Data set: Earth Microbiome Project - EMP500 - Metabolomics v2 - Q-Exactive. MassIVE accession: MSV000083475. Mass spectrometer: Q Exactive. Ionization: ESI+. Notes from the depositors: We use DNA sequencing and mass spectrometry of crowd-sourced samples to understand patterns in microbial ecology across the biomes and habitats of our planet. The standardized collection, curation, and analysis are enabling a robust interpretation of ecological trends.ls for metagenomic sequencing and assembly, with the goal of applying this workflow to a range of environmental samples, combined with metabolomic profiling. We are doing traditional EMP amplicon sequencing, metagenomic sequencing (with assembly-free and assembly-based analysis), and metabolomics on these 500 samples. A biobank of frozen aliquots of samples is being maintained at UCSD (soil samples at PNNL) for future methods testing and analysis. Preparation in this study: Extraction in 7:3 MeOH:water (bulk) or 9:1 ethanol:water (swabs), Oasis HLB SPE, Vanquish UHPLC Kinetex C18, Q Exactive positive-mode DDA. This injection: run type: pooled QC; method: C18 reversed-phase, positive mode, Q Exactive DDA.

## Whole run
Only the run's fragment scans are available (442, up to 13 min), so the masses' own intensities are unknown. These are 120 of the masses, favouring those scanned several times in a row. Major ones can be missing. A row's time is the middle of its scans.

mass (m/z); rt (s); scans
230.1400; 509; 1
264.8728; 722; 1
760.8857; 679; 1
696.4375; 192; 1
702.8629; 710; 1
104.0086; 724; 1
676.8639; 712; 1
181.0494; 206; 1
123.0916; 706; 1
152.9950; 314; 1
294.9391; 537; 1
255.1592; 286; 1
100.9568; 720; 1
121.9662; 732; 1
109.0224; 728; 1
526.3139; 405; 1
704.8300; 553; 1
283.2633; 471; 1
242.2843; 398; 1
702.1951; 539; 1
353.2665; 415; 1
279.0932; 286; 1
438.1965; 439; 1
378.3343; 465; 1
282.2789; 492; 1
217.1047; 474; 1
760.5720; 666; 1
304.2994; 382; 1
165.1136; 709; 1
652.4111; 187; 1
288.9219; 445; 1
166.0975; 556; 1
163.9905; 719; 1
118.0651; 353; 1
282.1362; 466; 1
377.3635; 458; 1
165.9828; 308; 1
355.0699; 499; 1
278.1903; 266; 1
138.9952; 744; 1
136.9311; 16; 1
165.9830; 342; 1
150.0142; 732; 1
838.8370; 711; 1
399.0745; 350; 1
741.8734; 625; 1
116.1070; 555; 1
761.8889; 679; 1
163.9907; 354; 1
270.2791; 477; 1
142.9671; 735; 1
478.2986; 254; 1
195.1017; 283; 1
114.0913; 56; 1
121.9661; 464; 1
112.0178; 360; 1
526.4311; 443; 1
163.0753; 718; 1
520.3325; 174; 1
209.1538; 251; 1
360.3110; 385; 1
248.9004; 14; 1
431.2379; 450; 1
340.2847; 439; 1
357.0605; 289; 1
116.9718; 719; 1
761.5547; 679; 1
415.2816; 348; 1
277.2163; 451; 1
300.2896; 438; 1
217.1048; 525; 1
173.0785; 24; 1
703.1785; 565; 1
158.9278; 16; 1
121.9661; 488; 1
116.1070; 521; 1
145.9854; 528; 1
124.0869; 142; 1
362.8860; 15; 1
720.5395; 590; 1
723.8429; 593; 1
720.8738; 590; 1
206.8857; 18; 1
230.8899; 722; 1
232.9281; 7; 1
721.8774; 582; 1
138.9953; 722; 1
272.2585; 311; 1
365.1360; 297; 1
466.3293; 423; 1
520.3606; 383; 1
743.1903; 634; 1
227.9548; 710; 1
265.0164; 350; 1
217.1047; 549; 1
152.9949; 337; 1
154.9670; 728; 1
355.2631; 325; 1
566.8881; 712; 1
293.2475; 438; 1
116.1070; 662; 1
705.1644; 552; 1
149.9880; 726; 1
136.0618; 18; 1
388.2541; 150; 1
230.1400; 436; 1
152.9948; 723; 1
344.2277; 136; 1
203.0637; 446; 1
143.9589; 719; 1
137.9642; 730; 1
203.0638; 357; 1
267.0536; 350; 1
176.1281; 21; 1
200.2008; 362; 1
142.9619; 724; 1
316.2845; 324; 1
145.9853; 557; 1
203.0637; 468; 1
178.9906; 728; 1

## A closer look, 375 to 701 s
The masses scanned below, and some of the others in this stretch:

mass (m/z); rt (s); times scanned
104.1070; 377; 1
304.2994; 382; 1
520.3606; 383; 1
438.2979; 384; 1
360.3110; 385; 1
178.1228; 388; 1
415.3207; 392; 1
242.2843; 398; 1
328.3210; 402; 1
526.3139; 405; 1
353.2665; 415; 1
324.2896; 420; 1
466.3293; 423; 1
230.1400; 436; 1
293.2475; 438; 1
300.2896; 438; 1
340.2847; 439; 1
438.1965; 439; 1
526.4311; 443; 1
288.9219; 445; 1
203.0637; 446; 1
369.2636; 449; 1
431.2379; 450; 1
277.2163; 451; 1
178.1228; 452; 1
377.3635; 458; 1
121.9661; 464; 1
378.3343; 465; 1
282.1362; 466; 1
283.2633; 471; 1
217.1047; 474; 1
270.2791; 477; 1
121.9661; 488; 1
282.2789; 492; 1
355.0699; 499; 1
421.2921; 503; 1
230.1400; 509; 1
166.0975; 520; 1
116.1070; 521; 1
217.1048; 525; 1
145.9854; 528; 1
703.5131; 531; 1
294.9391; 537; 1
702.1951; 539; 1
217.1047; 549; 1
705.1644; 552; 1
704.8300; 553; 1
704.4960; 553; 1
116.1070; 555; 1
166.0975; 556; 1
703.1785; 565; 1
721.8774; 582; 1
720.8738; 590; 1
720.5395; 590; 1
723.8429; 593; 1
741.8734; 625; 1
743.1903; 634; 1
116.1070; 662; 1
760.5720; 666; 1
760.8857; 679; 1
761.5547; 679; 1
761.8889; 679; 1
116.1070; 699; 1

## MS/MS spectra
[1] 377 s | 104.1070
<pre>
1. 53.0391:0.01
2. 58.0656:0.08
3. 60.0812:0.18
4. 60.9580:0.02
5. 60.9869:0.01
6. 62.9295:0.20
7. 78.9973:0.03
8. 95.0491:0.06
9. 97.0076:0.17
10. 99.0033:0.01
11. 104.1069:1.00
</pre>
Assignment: Composition C5H14NO+; not identified further. May be an in-source fragment.

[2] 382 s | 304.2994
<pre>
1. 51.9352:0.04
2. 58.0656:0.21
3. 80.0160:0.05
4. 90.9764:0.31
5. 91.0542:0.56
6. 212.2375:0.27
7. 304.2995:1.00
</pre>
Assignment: [M]+ of C21H38N: Benzododecinium, CCCCCCCCCCCC[N+](C)(C)Cc1ccccc1, or an isomer much like it. (p = 0.94). Class: Benzene and substituted derivatives.
Peak formulas, by exact mass:
- 58.0656 C3H8N+
- 91.0542 C7H7+
- 212.2375 C14H30N+
- 304.2995 C21H38N+ precursor

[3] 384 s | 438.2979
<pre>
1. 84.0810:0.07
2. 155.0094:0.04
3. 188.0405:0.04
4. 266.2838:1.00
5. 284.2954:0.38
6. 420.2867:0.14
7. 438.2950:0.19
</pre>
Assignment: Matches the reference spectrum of LPE O-16:1: C21H44NO6P, ion [M+H]+.
Peak formulas, by exact mass:
- 84.0810 C5H10N+
- 155.0094 C3H8O5P+
- 266.2838 C18H36N+
- 284.2954 C18H38NO+
- 420.2867 C21H43NO5P+
- 438.2950 C21H45NO6P+ precursor

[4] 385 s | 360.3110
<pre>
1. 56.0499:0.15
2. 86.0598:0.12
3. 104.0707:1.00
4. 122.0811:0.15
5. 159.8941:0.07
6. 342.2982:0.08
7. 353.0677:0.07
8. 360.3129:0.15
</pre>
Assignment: Likely formula C20H41NO4 ([M+H]+, ion C20H42NO4+). (p = 0.99). Class: Fatty Acyls.
Possible structures for C20H41NO4 [M+H]+ (probability):
- [2-amino-3-hydroxy-2-(hydroxymethyl)propyl] hexadecanoate, CCCCCCCCCCCCCCCC(=O)OCC(N)(CO)CO: 0.45
- [bis(2-hydroxyethyl)amino] hexadecanoate, CCCCCCCCCCCCCCCC(=O)ON(CCO)CCO: 0.07
- not listed: 0.48
Peak formulas, by exact mass:
- 56.0499 C3H6N+
- 86.0598 C4H8NO+
- 104.0707 C4H10NO2+
- 122.0811 C4H12NO3+
- 360.3129 C20H42NO4+ precursor

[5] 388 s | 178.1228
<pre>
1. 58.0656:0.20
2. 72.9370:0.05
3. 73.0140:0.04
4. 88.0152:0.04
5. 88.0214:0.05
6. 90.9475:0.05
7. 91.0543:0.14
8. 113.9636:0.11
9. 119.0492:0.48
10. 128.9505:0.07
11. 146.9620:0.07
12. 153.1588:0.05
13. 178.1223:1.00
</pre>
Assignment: Composition C11H16NO+; not identified further. This scan alone may not settle the call. (p = 0.97).
Possible structures for C11H16NO [M]+ (probability):
- (2-formylphenyl)methyl-trimethylazanium, C[N+](C)(C)Cc1ccccc1C=O: 0.25
- trimethyl(phenacyl)azanium, C[N+](C)(C)CC(=O)c1ccccc1: 0.15
- (3-formylphenyl)methyl-trimethylazanium, C[N+](C)(C)Cc1cccc(C=O)c1: 0.09
- (4-formylphenyl)methyl-trimethylazanium, C[N+](C)(C)Cc1ccc(C=O)cc1: 0.06
- not listed: 0.45
Peak formulas, by exact mass:
- 58.0656 C3H8N+
- 91.0543 C7H7+
- 119.0492 C8H7O+
- 178.1223 C11H16NO+ precursor

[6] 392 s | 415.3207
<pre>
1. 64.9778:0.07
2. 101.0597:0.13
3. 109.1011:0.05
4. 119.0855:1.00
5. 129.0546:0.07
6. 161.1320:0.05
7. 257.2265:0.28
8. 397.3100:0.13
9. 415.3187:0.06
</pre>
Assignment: Composition C27H43O3+; not identified further. (p = 0.99). Class: Steroids and steroid derivatives.
Peak formulas, by exact mass:
- 101.0597 C5H9O2+
- 109.1011 C8H13+
- 119.0855 C9H11+
- 129.0546 C6H9O3+
- 161.1320 C12H17+
- 257.2265 C19H29+
- 397.3100 C27H41O2+
- 415.3187 C27H43O3+ precursor

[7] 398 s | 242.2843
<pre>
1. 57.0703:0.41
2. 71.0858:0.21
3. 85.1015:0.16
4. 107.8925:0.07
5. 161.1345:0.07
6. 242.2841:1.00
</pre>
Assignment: Composition C16H36N+; not identified further. (p = 1.00).
Peak formulas, by exact mass:
- 57.0703 C4H9+
- 71.0858 C5H11+
- 85.1015 C6H13+
- 242.2841 C16H36N+ precursor

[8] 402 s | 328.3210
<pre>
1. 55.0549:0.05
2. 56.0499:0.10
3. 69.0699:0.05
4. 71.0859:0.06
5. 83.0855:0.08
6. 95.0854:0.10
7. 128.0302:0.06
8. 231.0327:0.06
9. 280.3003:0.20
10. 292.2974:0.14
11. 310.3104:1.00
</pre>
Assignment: Likely formula C20H41NO2 ([M+H]+, ion C20H42NO2+). (p = 0.94). Class: Organooxygen compounds.
Peak formulas, by exact mass:
- 55.0549 C4H7+
- 56.0499 C3H6N+
- 69.0699 C5H9+
- 71.0859 C5H11+
- 83.0855 C6H11+
- 95.0854 C7H11+
- 280.3003 C19H38N+
- 310.3104 C20H40NO+

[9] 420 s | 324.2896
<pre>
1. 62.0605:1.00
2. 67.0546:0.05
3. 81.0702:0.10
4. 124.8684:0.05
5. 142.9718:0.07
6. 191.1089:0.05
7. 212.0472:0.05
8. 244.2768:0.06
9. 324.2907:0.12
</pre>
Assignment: Fragments are those of a N-acylethanolamine. Mass fits NAE 18:2, C20H37NO2, as [M+H]+.
Peak formulas, by exact mass:
- 62.0605 C2H8NO+
- 67.0546 C5H7+
- 81.0702 C6H9+
- 324.2907 C20H38NO2+ precursor

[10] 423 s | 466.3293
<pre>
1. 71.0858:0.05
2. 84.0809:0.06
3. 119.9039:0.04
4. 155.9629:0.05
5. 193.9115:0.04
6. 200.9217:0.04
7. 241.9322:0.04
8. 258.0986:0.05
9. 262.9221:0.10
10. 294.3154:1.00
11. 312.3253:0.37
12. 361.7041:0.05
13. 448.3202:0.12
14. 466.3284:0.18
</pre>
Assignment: Likely formula C23H48NO6P ([M+H]+, ion C23H49NO6P+). (p = 0.93).
Peak formulas, by exact mass:
- 71.0858 C5H11+
- 84.0809 C5H10N+
- 294.3154 C20H40N+
- 312.3253 C20H42NO+
- 466.3284 C23H49NO6P+ precursor

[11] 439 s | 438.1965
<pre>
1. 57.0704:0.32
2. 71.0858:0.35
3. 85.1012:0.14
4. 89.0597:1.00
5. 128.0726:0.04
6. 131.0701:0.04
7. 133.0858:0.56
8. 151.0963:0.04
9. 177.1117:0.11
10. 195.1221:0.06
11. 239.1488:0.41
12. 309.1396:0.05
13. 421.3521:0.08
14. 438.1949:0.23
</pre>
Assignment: C18H32NO11+ fits the precursor's mass; [M+NH4]+ of C18H28O11. Structure not assigned.
Peak formulas, by exact mass:
- 57.0704 C4H9+
- 71.0858 C5H11+
- 85.1012 C6H13+
- 89.0597 C4H9O2+
- 131.0701 C6H11O3+
- 133.0858 C6H13O3+
- 151.0963 C6H15O4+
- 177.1117 C8H17O4+
- 195.1221 C8H19O5+
- 239.1488 C10H23O6+
- 438.1949 C18H32NO11+ precursor

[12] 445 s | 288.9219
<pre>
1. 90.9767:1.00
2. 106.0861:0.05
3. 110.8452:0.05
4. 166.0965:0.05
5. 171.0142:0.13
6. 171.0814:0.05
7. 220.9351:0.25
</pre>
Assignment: Likely inorganic or metal-containing ion. (p = 0.80)

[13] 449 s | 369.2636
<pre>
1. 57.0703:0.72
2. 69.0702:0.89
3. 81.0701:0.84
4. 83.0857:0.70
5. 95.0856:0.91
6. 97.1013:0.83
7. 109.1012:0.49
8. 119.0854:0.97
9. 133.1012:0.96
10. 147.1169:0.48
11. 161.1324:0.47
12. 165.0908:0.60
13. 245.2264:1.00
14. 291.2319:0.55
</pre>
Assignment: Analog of Rangiformic acid (CCCCCCCCCCCCCCC(C(=O)OC)C(CC(=O)O)C(=O)O); mass difference -18.0106, -H2O. 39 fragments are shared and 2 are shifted. That gives C21H37O5+. Probably water lost: an anhydro form, or an in-source dehydration ion of the same compound; the site is not known. Treat the relationship as a lead only.
Peak formulas, by exact mass:
- 57.0703 C4H9+
- 69.0702 C5H9+
- 81.0701 C6H9+
- 83.0857 C6H11+
- 95.0856 C7H11+
- 97.1013 C7H13+
- 109.1012 C8H13+
- 119.0854 C9H11+
- 133.1012 C10H13+
- 147.1169 C11H15+
- 161.1324 C12H17+
- 165.0908 C10H13O2+
- 245.2264 C18H29+
- 291.2319 C19H31O2+

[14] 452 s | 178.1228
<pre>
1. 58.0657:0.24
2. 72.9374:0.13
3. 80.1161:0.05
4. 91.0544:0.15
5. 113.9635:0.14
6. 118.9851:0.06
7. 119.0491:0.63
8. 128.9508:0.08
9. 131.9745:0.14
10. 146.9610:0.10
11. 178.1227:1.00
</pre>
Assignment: Composition C11H16NO+; not identified further. (p = 1.00).
Peak formulas, by exact mass:
- 58.0657 C3H8N+
- 91.0544 C7H7+
- 119.0491 C8H7O+
- 178.1227 C11H16NO+ precursor

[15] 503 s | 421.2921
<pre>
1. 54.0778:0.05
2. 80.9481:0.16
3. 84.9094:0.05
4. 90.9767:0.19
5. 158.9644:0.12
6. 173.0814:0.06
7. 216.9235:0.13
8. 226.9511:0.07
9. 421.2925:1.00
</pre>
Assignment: Best ion formula, uncertain: C23H42NaO5+. This scan alone may not settle the call.

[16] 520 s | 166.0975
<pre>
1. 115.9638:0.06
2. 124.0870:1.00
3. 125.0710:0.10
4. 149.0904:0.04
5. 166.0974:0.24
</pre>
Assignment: Likely formula C8H11N3O ([M+H]+, ion C8H12N3O+). (p = 0.98).
Possible structures for C8H11N3O [M+H]+ (probability):
- N-(4,6-dimethylpyrimidin-2-yl)acetamide, CC(=O)Nc1nc(C)cc(C)n1: 0.05
- N-(2,5-dimethylpyrimidin-4-yl)acetamide, CC(=O)Nc1nc(C)ncc1C (in silico): 0.05
- not listed: 0.90
Peak formulas, by exact mass:
- 124.0870 C6H10N3+
- 125.0710 C6H9N2O+
- 166.0974 C8H12N3O+ precursor

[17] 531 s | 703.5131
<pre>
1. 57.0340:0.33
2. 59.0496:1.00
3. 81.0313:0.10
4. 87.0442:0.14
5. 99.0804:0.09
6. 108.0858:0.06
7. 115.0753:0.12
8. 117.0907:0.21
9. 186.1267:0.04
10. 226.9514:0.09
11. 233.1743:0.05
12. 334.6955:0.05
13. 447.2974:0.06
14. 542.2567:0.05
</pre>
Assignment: Small ions: 117.0907 C6H13O2+, 115.0753 C6H11O2+, 99.0804 C6H11O+, 87.0442 C4H7O2+, 59.0496 C3H7O+.

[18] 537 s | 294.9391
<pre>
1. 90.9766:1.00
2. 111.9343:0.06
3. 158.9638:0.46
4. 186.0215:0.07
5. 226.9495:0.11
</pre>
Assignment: Likely salt cluster ion. (p = 0.80)

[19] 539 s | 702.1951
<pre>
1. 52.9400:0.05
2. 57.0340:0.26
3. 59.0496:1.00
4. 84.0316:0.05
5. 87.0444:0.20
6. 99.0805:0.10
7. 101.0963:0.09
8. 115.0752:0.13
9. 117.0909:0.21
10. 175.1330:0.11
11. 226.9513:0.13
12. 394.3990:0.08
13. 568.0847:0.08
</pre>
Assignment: Small ions: 117.0909 C6H13O2+, 115.0752 C6H11O2+, 101.0963 C6H13O+, 99.0805 C6H11O+, 87.0444 C4H7O2+, 59.0496 C3H7O+, 57.0340 C3H5O+.

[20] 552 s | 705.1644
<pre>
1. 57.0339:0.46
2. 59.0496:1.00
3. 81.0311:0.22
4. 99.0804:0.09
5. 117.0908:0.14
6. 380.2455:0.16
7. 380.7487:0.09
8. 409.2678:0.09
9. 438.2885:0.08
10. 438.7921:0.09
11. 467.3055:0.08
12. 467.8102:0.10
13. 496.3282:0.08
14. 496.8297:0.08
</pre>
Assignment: Small ions: 117.0908 C6H13O2+, 99.0804 C6H11O+, 59.0496 C3H7O+, 57.0339 C3H5O+.

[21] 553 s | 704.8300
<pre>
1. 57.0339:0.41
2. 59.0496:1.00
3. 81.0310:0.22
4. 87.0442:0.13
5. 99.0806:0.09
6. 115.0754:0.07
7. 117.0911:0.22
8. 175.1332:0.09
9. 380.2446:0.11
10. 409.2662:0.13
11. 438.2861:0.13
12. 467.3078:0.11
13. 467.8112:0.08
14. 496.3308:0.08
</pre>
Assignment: Small ions: 117.0911 C6H13O2+, 115.0754 C6H11O2+, 99.0806 C6H11O+, 87.0442 C4H7O2+, 59.0496 C3H7O+, 57.0339 C3H5O+.

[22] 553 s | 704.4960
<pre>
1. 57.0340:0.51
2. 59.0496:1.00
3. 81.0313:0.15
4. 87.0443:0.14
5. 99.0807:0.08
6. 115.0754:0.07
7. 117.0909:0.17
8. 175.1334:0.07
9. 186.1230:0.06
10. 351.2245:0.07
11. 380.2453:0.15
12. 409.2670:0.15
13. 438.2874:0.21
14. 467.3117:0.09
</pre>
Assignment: Small ions: 117.0909 C6H13O2+, 115.0754 C6H11O2+, 99.0807 C6H11O+, 87.0443 C4H7O2+, 59.0496 C3H7O+, 57.0340 C3H5O+.

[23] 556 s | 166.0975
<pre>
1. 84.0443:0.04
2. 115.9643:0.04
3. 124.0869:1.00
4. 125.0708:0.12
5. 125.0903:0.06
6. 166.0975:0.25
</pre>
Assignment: Likely formula C8H11N3O ([M+H]+, ion C8H12N3O+). (p = 0.99). Class: Organonitrogen compounds.
Possible structures for C8H11N3O [M+H]+ (probability):
- N-(4,6-dimethylpyrimidin-2-yl)acetamide, CC(=O)Nc1nc(C)cc(C)n1: 0.05
- N-(2,5-dimethylpyrimidin-4-yl)acetamide, CC(=O)Nc1nc(C)ncc1C (in silico): 0.05
- not listed: 0.90
Peak formulas, by exact mass:
- 84.0443 C4H6NO+
- 124.0869 C6H10N3+
- 125.0708 C6H9N2O+
- 166.0975 C8H12N3O+ precursor

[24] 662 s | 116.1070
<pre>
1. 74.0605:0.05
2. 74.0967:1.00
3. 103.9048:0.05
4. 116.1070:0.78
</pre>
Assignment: Composition C6H14NO+; not identified further. (p = 0.99).
Peak formulas, by exact mass:
- 74.0605 C3H8NO+
- 74.0967 C4H12N+
- 116.1070 C6H14NO+ precursor

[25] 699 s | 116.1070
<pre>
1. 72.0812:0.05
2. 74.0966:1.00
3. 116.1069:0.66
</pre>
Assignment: Composition C6H14NO+; not identified further. (p = 1.00). Class: Carboxylic acids and derivatives.
Peak formulas, by exact mass:
- 72.0812 C4H10N+
- 74.0966 C4H12N+
- 116.1069 C6H14NO+ precursor

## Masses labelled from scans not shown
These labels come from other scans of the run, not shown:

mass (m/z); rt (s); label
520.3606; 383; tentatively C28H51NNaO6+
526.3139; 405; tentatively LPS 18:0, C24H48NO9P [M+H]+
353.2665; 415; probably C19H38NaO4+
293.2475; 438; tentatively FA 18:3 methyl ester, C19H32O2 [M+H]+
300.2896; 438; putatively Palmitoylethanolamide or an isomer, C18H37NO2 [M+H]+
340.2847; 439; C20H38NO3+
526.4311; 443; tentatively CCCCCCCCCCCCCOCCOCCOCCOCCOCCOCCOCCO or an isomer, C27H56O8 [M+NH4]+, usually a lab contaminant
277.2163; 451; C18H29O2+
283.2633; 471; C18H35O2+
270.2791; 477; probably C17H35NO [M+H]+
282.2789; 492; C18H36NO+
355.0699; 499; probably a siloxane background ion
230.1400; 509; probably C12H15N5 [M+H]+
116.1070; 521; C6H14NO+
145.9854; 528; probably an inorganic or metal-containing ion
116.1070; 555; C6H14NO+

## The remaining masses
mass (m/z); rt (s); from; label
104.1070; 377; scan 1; probably C5H14NO+
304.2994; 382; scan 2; Benzododecinium or an isomer, C21H38N [M]+, usually a lab contaminant
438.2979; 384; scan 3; putatively LPE O-16:1, C21H44NO6P [M+H]+
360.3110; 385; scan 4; probably C20H41NO4 [M+H]+
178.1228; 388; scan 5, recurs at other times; probably C11H16NO+ (perhaps background, or a peak's tail)
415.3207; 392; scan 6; C27H43O3+
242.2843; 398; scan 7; C16H36N+
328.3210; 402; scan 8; probably C20H41NO2 [M+H]+
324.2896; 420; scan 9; NAE 18:2, C20H37NO2 [M+H]+
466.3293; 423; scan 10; probably C23H48NO6P [M+H]+
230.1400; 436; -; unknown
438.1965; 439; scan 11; probably C18H28O11 [M+NH4]+
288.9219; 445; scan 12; probably an inorganic or metal-containing ion
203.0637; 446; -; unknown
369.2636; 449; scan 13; C21H37O5+
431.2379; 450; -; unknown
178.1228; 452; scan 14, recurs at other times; C11H16NO+ (perhaps background, or a peak's tail)
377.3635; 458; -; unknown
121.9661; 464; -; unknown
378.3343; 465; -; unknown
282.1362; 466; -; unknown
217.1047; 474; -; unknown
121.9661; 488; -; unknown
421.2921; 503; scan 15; tentatively C23H42NaO5+
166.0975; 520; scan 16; probably C8H11N3O [M+H]+
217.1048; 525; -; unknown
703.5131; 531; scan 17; unknown
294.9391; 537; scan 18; probably a salt cluster ion
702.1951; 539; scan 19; unknown
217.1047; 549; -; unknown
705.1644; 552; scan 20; unknown
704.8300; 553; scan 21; unknown
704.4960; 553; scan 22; unknown
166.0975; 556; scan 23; probably C8H11N3O [M+H]+
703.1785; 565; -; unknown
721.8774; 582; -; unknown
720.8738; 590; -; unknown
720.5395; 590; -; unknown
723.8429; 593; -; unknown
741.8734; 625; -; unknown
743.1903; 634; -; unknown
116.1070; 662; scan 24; C6H14NO+
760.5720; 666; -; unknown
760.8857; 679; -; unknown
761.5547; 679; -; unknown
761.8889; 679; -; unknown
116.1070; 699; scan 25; C6H14NO+